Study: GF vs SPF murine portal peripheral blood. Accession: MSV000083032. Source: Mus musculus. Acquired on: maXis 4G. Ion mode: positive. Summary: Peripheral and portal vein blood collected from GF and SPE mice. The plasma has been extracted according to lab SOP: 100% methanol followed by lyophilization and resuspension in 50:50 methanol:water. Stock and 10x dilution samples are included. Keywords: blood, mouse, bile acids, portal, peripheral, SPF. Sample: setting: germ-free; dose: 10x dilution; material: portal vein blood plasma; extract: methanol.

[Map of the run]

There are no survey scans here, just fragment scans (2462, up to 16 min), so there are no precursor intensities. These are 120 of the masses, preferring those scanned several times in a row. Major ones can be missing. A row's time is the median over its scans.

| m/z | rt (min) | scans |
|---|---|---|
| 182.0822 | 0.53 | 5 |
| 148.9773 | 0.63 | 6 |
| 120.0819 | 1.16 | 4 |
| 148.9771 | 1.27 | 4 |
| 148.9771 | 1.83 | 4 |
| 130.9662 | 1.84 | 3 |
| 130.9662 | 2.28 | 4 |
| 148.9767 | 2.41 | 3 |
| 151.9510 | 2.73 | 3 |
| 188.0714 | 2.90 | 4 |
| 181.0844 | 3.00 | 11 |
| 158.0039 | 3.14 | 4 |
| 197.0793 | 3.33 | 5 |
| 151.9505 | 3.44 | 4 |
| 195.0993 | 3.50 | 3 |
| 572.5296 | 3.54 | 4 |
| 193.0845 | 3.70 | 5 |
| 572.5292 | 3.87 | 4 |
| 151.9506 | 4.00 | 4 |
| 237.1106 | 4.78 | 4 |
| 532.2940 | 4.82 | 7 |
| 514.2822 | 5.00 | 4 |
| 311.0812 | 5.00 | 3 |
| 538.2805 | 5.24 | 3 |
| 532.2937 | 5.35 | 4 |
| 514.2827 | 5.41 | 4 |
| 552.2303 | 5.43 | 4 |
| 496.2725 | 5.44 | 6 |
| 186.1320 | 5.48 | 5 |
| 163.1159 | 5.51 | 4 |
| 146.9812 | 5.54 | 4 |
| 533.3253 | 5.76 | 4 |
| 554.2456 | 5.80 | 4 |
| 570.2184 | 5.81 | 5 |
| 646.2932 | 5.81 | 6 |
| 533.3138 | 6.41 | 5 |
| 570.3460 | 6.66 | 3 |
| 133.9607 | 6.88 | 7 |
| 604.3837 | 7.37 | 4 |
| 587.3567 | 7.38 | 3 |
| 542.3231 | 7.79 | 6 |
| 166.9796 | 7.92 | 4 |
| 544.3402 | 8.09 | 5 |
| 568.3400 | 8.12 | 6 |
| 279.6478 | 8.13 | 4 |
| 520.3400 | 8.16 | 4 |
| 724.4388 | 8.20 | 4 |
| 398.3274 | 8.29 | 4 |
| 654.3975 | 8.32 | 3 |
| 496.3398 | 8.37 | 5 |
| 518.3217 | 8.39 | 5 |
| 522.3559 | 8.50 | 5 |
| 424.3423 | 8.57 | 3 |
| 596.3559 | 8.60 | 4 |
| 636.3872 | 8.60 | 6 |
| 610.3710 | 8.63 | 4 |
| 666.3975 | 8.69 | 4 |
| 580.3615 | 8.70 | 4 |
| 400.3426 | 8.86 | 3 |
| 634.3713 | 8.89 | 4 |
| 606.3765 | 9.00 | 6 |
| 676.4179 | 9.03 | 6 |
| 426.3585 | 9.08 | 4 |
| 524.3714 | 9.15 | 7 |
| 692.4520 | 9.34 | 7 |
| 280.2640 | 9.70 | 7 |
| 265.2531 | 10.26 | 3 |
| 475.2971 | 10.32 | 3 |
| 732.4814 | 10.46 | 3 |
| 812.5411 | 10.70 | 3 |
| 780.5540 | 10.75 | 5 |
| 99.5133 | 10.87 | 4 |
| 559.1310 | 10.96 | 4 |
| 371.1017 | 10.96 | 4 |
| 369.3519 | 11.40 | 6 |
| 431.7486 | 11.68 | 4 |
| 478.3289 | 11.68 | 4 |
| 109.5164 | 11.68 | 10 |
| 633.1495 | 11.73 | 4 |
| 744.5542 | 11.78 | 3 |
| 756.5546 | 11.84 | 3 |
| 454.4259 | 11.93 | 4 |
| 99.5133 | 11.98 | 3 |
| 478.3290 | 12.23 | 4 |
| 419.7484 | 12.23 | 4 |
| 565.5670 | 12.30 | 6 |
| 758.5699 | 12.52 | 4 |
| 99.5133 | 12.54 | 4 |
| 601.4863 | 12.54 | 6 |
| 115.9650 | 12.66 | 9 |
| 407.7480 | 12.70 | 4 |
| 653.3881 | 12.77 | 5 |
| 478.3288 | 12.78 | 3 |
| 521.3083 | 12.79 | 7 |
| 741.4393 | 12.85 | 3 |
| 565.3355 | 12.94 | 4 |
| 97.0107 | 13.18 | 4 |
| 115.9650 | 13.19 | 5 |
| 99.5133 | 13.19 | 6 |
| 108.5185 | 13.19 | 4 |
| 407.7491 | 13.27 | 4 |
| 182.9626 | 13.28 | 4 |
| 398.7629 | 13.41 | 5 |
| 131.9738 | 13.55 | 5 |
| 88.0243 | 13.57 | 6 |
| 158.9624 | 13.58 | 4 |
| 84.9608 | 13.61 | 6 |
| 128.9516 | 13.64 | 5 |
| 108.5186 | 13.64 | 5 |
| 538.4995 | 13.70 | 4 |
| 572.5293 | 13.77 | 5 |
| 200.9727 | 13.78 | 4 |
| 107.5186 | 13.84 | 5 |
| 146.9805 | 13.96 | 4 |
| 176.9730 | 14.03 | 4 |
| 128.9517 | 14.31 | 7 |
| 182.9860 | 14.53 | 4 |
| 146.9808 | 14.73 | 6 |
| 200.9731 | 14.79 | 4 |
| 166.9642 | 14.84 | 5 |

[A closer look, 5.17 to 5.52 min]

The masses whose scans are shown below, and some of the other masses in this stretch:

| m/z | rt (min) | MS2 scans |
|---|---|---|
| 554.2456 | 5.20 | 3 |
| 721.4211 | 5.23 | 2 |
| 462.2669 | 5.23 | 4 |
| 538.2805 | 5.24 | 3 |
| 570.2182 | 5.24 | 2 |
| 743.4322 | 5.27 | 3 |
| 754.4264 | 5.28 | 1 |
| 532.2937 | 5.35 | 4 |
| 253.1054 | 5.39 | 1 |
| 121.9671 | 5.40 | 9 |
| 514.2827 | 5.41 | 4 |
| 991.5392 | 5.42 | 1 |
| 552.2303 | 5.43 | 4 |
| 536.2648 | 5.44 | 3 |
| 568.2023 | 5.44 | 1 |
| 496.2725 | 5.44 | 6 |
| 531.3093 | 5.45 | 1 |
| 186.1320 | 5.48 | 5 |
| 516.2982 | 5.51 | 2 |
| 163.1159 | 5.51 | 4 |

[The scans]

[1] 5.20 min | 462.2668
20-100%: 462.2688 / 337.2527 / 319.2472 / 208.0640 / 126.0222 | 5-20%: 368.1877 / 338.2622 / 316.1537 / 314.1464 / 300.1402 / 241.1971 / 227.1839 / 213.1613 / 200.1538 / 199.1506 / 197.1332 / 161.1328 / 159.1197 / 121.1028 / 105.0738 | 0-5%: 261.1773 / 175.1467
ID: Ion C26H40NO4S+, likely [M+H-2H2O]+ of C26H43NO6S; structure open. Likely class: Steroids and steroid derivatives.
Assigned peaks:
  m/z 462.2688 precursor
  m/z 338.2622 C24H34O+•
  m/z 337.2527 C24H33O+ (C2H7NO3S lost)
  m/z 319.2472 C21H35S+ (C5H5NO4 lost)
  m/z 316.1537 C18H22NO4+ (C8H18S lost)
  m/z 300.1402 C15H24O4S+•
  m/z 241.1971 C18H25+
  m/z 227.1839 C14H27S+
  m/z 208.0640 C7H14NO4S+
  m/z 197.1332 C15H17+
  m/z 161.1328 C12H17+
  m/z 126.0222 C2H8NO3S+
  m/z 121.1028 C9H13+
  m/z 105.0738 C5H13S+

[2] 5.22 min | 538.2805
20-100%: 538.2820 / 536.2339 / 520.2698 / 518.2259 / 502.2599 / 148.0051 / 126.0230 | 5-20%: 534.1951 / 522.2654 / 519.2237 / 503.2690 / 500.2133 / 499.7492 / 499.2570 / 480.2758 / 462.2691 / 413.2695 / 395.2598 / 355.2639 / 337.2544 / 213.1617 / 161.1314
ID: Ion C26H45NNaO7S+, likely [M+Na]+ of C26H45NO7S; structure open.
Possible structures for C26H45NO7S [M+Na]+ (probability):
  taurohyocholic acid, CC(CCC(=O)NCCS(=O)(=O)O)C1CCC2C3C(O)C(O)C4CC(O)CCC4(C)C3CCC12C, p=0.08
  CC(CCC(=O)NCCS(=O)(=O)O)C1CCC2C3(O)CCC4CC(O)CCC4(C)C3CC(O)C12C, p=0.04
  not listed, p=0.88
Assigned peaks:
  m/z 538.2820 precursor
  m/z 520.2698 C26H43NNaO6S+ (H2O lost)
  m/z 480.2758 C24H43NNaO5S+ (C2H2O2 lost)
  m/z 148.0051 C2H7NNaO3S+
  m/z 126.0230 C2H8NO3S+

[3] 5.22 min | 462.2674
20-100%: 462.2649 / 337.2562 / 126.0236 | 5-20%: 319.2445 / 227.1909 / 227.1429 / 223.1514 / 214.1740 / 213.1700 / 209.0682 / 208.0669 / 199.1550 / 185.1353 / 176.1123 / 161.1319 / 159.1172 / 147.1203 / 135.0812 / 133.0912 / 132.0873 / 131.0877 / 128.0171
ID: No confident formula. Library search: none.

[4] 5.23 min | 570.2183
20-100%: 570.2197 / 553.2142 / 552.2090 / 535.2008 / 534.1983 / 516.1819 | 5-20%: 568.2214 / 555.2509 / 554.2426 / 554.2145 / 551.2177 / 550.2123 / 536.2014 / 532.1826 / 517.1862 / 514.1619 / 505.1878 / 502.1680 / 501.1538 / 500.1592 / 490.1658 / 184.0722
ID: Precursor loses H2O to 552.2090, 2 H2O to 534.1983. Candidate ion formulas, none certain: C27H35ClF2N3O6+ 0.11. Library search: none.

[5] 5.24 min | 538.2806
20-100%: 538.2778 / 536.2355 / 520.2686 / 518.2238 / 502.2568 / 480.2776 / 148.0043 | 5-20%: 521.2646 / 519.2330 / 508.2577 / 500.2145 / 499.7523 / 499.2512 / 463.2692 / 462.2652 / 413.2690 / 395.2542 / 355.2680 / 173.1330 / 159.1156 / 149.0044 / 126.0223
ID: No confident formula. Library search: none.

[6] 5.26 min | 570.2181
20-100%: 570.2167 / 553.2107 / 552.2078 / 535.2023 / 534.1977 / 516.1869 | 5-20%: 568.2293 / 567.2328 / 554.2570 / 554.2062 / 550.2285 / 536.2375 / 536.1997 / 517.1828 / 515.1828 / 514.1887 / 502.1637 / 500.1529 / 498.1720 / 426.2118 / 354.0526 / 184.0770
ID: Precursor loses H2O to 552.2078, 2 H2O to 534.1977, 3 H2O to 516.1869. No confident formula. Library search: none.

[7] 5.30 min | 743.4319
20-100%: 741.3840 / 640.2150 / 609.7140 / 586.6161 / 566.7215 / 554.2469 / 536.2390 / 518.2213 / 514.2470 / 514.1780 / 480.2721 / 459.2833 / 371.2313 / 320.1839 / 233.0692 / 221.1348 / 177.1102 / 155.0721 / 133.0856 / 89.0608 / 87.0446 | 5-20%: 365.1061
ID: No confident formula. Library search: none.

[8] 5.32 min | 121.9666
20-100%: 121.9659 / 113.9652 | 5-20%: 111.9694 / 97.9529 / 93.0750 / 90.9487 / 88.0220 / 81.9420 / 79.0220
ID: Reads as inorganic or metal-containing ion.

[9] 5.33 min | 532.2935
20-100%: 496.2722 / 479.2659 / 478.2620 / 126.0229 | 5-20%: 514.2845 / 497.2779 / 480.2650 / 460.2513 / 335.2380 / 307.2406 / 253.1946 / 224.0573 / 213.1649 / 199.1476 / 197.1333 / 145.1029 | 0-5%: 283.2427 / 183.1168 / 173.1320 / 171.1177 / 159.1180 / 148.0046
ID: [M+H]+ of C26H45NO8S; a weak lead is CC(CC(O)C(=O)NCCS(=O)(=O)O)C1CCC2C3C(O)CC4CC(O)CCC4(C)C3CC(O)C12C or something close to it. Likely class: Steroids and steroid derivatives.
Possible structures for C26H45NO8S [M+H]+ (probability):
  CC(CC(O)C(=O)NCCS(=O)(=O)O)C1CCC2C3C(O)CC4CC(O)CCC4(C)C3CC(O)C12C, p=0.31
  CC(CC(O)C(=O)NCCS(=O)(=O)O)C1CC(O)C2C3C(O)CC4CC(O)CCC4(C)C3CCC12C, p=0.03
  not listed, p=0.66
Assigned peaks:
  m/z 514.2845 C26H44NO7S+ (H2O lost)
  m/z 496.2722 C26H42NO6S+ (2 H2O lost)
  m/z 335.2380 C24H31O+
  m/z 283.2427 C21H31+
  m/z 253.1946 C19H25+
  m/z 224.0573 C10H10NO5+
  m/z 213.1649 C16H21+
  m/z 197.1333 C15H17+
  m/z 183.1168 C14H15+
  m/z 171.1177 C13H15+
  m/z 159.1180 C12H15+
  m/z 145.1029 C11H13+
  m/z 126.0229 C2H8NO3S+

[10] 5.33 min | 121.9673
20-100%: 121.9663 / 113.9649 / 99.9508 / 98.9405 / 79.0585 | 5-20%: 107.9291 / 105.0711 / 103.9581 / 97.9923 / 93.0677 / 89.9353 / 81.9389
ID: Reads as inorganic or metal-containing ion. This scan alone may not settle the call.

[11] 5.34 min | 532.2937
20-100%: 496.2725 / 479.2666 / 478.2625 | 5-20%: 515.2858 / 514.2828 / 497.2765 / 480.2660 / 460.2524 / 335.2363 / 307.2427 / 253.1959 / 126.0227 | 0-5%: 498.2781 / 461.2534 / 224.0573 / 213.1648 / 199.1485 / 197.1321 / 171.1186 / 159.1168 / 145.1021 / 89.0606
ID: [M+H]+ of C26H45NO8S; a weak lead is CC(CC(O)C(=O)NCCS(=O)(=O)O)C1CCC2C3C(O)CC4CC(O)CCC4(C)C3CC(O)C12C or something close to it.
Possible structures for C26H45NO8S [M+H]+ (probability):
  CC(CC(O)C(=O)NCCS(=O)(=O)O)C1CCC2C3C(O)CC4CC(O)CCC4(C)C3CC(O)C12C, p=0.31
  CC(CC(O)C(=O)NCCS(=O)(=O)O)C1CC(O)C2C3C(O)CC4CC(O)CCC4(C)C3CCC12C, p=0.03
  not listed, p=0.66
Assigned peaks:
  m/z 514.2828 C26H44NO7S+ (H2O lost)
  m/z 496.2725 C26H42NO6S+ (2 H2O lost)
  m/z 478.2625 C26H40NO5S+ (3 H2O lost)
  m/z 460.2524 C26H38NO4S+
  m/z 335.2363 C24H31O+
  m/z 307.2427 C23H31+
  m/z 253.1959 C19H25+
  m/z 199.1485 C15H19+
  m/z 197.1321 C15H17+
  m/z 159.1168 C12H15+
  m/z 126.0227 C2H8NO3S+

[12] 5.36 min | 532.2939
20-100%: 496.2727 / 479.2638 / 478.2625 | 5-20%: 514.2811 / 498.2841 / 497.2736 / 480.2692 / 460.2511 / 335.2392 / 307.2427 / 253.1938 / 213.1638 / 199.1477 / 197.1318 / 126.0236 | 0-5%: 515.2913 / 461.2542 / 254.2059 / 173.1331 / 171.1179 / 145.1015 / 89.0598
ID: [M+H]+ of C26H45NO8S; a weak lead is CC(CC(O)C(=O)NCCS(=O)(=O)O)C1CCC2C3C(O)CC4CC(O)CCC4(C)C3CC(O)C12C or something close to it.
Possible structures for C26H45NO8S [M+H]+ (probability):
  CC(CC(O)C(=O)NCCS(=O)(=O)O)C1CCC2C3C(O)CC4CC(O)CCC4(C)C3CC(O)C12C, p=0.31
  CC(CC(O)C(=O)NCCS(=O)(=O)O)C1CC(O)C2C3C(O)CC4CC(O)CCC4(C)C3CCC12C, p=0.03
  not listed, p=0.66
Assigned peaks:
  m/z 496.2727 C26H42NO6S+ (2 H2O lost)
  m/z 478.2625 C26H40NO5S+ (3 H2O lost)
  m/z 335.2392 C24H31O+
  m/z 307.2427 C23H31+
  m/z 213.1638 C16H21+
  m/z 199.1477 C15H19+

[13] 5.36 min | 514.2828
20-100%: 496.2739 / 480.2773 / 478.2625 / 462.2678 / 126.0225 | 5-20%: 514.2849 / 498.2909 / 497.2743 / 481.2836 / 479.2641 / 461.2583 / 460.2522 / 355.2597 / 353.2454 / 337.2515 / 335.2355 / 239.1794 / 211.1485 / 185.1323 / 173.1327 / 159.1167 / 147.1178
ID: Comes out with scan 9, and the two masses fit one molecule, C26H45NO8S, as [M+H]+ there and [M+H-H2O]+ here. That would make the ion C26H44NO7S+.
Possible structures for C26H43NO7S [M+H]+ (probability):
  CC(CCC(=O)NCCS(=O)(=O)O)C1CCC2C3C(=O)C(O)C4CC(O)CCC4(C)C3CCC12C (in silico), p=0.11
  7-oxo-taurodeoxycholate, CC(CCC(=O)NCCS(=O)(=O)O)C1CCC2C3C(=O)CC4CC(O)CCC4(C)C3CC(O)C12C, p=0.09
  not listed, p=0.80
Assigned peaks:
  m/z 514.2849 precursor
  m/z 496.2739 C26H42NO6S+ (H2O lost)
  m/z 478.2625 C26H40NO5S+ (2 H2O lost)
  m/z 461.2583 C23H41O7S+ (C3H3N lost)
  m/z 460.2522 C26H38NO4S+ (3 H2O lost)
  m/z 239.1794 C18H23+
  m/z 211.1485 C16H19+
  m/z 185.1323 C14H17+
  m/z 173.1327 C13H17+
  m/z 159.1167 C12H15+
  m/z 147.1178 C11H15+
  m/z 126.0225 C2H8NO3S+

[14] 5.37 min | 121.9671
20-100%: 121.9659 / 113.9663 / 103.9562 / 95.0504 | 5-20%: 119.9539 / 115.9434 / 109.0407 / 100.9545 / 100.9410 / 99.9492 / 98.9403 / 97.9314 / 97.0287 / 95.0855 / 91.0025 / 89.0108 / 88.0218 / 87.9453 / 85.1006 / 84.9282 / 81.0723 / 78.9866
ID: Reads as inorganic or metal-containing ion. This scan alone may not settle the call.

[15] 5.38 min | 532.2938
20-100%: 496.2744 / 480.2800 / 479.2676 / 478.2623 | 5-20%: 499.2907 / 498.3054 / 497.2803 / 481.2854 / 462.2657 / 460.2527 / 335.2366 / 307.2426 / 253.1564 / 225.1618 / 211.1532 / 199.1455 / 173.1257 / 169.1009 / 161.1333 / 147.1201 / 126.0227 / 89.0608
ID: Ion formula C26H46NO8S+; adduct and structure open.
Possible structures for C26H45NO8S [M+H]+ (probability):
  CC(CCC(=O)NCCS(=O)(=O)O)C1CCC2(O)C3C(O)CC4CC(O)CC(O)C4(C)C3CCC12C, p=0.14
  CC(CC(O)C(=O)NCCS(=O)(=O)O)C1CC(O)C2C3C(O)CC4CC(O)CCC4(C)C3CCC12C, p=0.08
  CCC12CCC(O)CC1C(O)C(O)C1C3CCC(C(C)CCC(=O)NCCS(=O)(=O)O)C3C(O)CC12, p=0.08
  not listed, p=0.70
Assigned peaks:
  m/z 498.3054 C26H44NO8+ (H2S lost)
  m/z 496.2744 C26H42NO6S+ (2 H2O lost)
  m/z 478.2623 C26H40NO5S+ (3 H2O lost)
  m/z 460.2527 C26H38NO4S+
  m/z 335.2366 C24H31O+
  m/z 307.2426 C23H31+
  m/z 211.1532 C13H23S+
  m/z 169.1009 C13H13+
  m/z 161.1333 C12H17+
  m/z 147.1201 C8H19S+
  m/z 126.0227 C2H8NO3S+
  m/z 89.0608 C4H9O2+

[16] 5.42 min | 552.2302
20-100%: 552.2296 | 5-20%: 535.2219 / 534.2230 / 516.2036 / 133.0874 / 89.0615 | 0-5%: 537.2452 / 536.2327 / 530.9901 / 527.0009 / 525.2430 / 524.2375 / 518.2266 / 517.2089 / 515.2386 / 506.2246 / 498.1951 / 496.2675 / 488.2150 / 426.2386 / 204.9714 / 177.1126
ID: Precursor loses H2O to 534.2230, CO to 524.2375, CH2O2 to 506.2246, CH2O2 + H2O to 488.2150. No confident formula. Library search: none.

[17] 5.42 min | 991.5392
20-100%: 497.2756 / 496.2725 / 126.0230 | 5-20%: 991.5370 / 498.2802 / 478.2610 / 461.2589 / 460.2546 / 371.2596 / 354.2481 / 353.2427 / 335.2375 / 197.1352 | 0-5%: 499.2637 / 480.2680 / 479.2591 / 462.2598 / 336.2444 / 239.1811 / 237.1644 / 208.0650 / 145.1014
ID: Ion C52H83N2O12S2+, likely [2M+H]+ of C26H41NO6S; structure open. This ion alone may not settle the call.
Assigned peaks:
  m/z 991.5370 precursor
  m/z 371.2596 C24H35O3+
  m/z 126.0230 C2H8NO3S+

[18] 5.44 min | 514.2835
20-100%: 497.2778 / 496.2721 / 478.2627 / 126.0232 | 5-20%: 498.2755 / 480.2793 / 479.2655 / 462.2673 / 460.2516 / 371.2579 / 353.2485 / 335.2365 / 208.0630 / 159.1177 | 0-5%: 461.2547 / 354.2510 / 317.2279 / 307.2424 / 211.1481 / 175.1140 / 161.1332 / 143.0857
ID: Appears at about the same time as scan 9, and together they fit one molecule, C26H45NO8S, as [M+H]+ there and [M+H-H2O]+ here. That would make the ion C26H44NO7S+.
Possible structures for C26H43NO7S [M+H]+ (probability):
  CC(CCC(=O)NCCS(=O)(=O)O)C1CCC2C3C(=O)C(O)C4CC(O)CCC4(C)C3CCC12C (in silico), p=0.11
  7-oxo-taurodeoxycholate, CC(CCC(=O)NCCS(=O)(=O)O)C1CCC2C3C(=O)CC4CC(O)CCC4(C)C3CC(O)C12C, p=0.09
  not listed, p=0.80
Assigned peaks:
  m/z 496.2721 C26H42NO6S+ (H2O lost)
  m/z 478.2627 C26H40NO5S+ (2 H2O lost)
  m/z 460.2516 C26H38NO4S+ (3 H2O lost)
  m/z 371.2579 C24H35O3+
  m/z 353.2485 C24H33O2+
  m/z 335.2365 C24H31O+
  m/z 317.2279 C24H29+
  m/z 307.2424 C23H31+
  m/z 211.1481 C16H19+
  m/z 161.1332 C12H17+
  m/z 159.1177 C12H15+
  m/z 143.0857 C11H11+
  m/z 126.0232 C2H8NO3S+

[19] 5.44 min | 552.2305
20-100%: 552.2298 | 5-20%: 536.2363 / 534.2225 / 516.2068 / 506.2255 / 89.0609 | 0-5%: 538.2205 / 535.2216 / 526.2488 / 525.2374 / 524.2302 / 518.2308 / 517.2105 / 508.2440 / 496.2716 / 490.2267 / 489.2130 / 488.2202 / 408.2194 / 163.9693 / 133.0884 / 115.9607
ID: Precursor loses H2O to 534.2225, CO2 to 508.2440, CH2O2 to 506.2255. Candidate ion formulas, none certain: C27H33F3N3O6+ 0.16. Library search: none.

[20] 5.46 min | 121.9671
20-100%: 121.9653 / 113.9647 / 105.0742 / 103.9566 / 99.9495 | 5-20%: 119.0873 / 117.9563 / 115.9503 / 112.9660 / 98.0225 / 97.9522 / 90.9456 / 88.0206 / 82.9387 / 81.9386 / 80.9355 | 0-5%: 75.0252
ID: Reads as inorganic or metal-containing ion.

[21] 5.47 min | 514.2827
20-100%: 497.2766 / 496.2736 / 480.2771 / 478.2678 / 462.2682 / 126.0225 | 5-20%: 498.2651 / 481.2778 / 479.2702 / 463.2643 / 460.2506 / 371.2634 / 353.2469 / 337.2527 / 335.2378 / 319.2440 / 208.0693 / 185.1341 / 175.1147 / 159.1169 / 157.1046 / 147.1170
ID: Elutes with scan 9, and the two masses fit one molecule, C26H45NO8S, as [M+H]+ there and [M+H-H2O]+ here. The ion is then C26H44NO7S+.
Assigned peaks:
  m/z 496.2736 C26H42NO6S+ (H2O lost)
  m/z 371.2634 C21H39O3S+ (C5H5NO4 lost)
  m/z 353.2469 C24H33O2+
  m/z 337.2527 C24H33O+
  m/z 335.2378 C24H31O+
  m/z 319.2440 C24H31+
  m/z 185.1341 C14H17+
  m/z 159.1169 C12H15+
  m/z 157.1046 C9H17S+
  m/z 147.1170 C11H15+
  m/z 126.0225 C2H8NO3S+

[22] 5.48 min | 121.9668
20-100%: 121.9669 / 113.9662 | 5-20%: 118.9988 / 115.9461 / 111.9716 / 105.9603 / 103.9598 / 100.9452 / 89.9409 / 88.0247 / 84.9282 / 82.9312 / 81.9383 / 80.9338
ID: Reads as inorganic or metal-containing ion. This scan alone may not settle the call.

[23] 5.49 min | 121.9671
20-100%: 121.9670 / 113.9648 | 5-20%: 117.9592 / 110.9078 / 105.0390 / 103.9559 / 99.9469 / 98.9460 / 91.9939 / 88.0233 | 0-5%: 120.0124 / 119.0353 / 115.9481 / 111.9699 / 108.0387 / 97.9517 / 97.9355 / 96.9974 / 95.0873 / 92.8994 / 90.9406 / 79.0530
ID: Reads as inorganic or metal-containing ion. This scan alone may not settle the call.

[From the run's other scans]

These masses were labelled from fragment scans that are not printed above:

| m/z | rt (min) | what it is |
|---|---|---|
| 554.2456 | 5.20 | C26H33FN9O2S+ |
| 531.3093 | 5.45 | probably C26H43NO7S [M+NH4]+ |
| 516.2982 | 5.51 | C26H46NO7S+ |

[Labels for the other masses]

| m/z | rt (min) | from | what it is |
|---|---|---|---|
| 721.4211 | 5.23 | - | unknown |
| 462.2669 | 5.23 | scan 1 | probably C26H43NO6S [M+H-2H2O]+ |
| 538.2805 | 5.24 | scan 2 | probably C26H45NO7S [M+Na]+ |
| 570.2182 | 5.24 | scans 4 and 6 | unknown |
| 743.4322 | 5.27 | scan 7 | unknown |
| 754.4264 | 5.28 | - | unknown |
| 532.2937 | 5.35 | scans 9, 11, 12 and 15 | tentatively CC(CC(O)C(=O)NCCS(=O)(=O)O)C1CCC2C3C(O)CC4CC(O)CCC4(C)C3CC(O)C12C or an isomer, C26H45NO8S [M+H]+ |
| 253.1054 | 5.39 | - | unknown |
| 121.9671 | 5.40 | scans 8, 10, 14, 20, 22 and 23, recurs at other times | probably an inorganic or metal-containing ion (perhaps background, or a peak's tail) |
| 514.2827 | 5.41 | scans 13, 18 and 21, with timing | probably [M+H-H2O]+ of the molecule that gives 532.2937 (C26H45NO8S) |
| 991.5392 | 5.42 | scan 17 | probably C26H41NO6S [2M+H]+ |
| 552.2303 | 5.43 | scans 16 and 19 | unknown |
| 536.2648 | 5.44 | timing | probably [M+Na]+ of the molecule that gives 531.3093 (C26H43NO7S) |
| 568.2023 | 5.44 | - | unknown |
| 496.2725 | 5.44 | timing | probably [M+H-H2O]+ of the molecule that gives 531.3093 (C26H43NO7S) |
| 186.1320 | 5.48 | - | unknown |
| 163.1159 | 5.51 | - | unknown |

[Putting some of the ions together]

- At 5.35 min, 2 masses probably come from one molecule, tentatively CC(CC(O)C(=O)NCCS(=O)(=O)O)C1CCC2C3C(O)CC4CC(O)CCC4(C)C3CC(O)C12C or an isomer (C26H45NO8S): 532.2937 [M+H]+ and 514.2827 [M+H-H2O]+.
- At 5.45 min, 3 masses probably come from one molecule, C26H43NO7S: 531.3093 [M+NH4]+, 536.2648 [M+Na]+ and 496.2725 [M+H-H2O]+.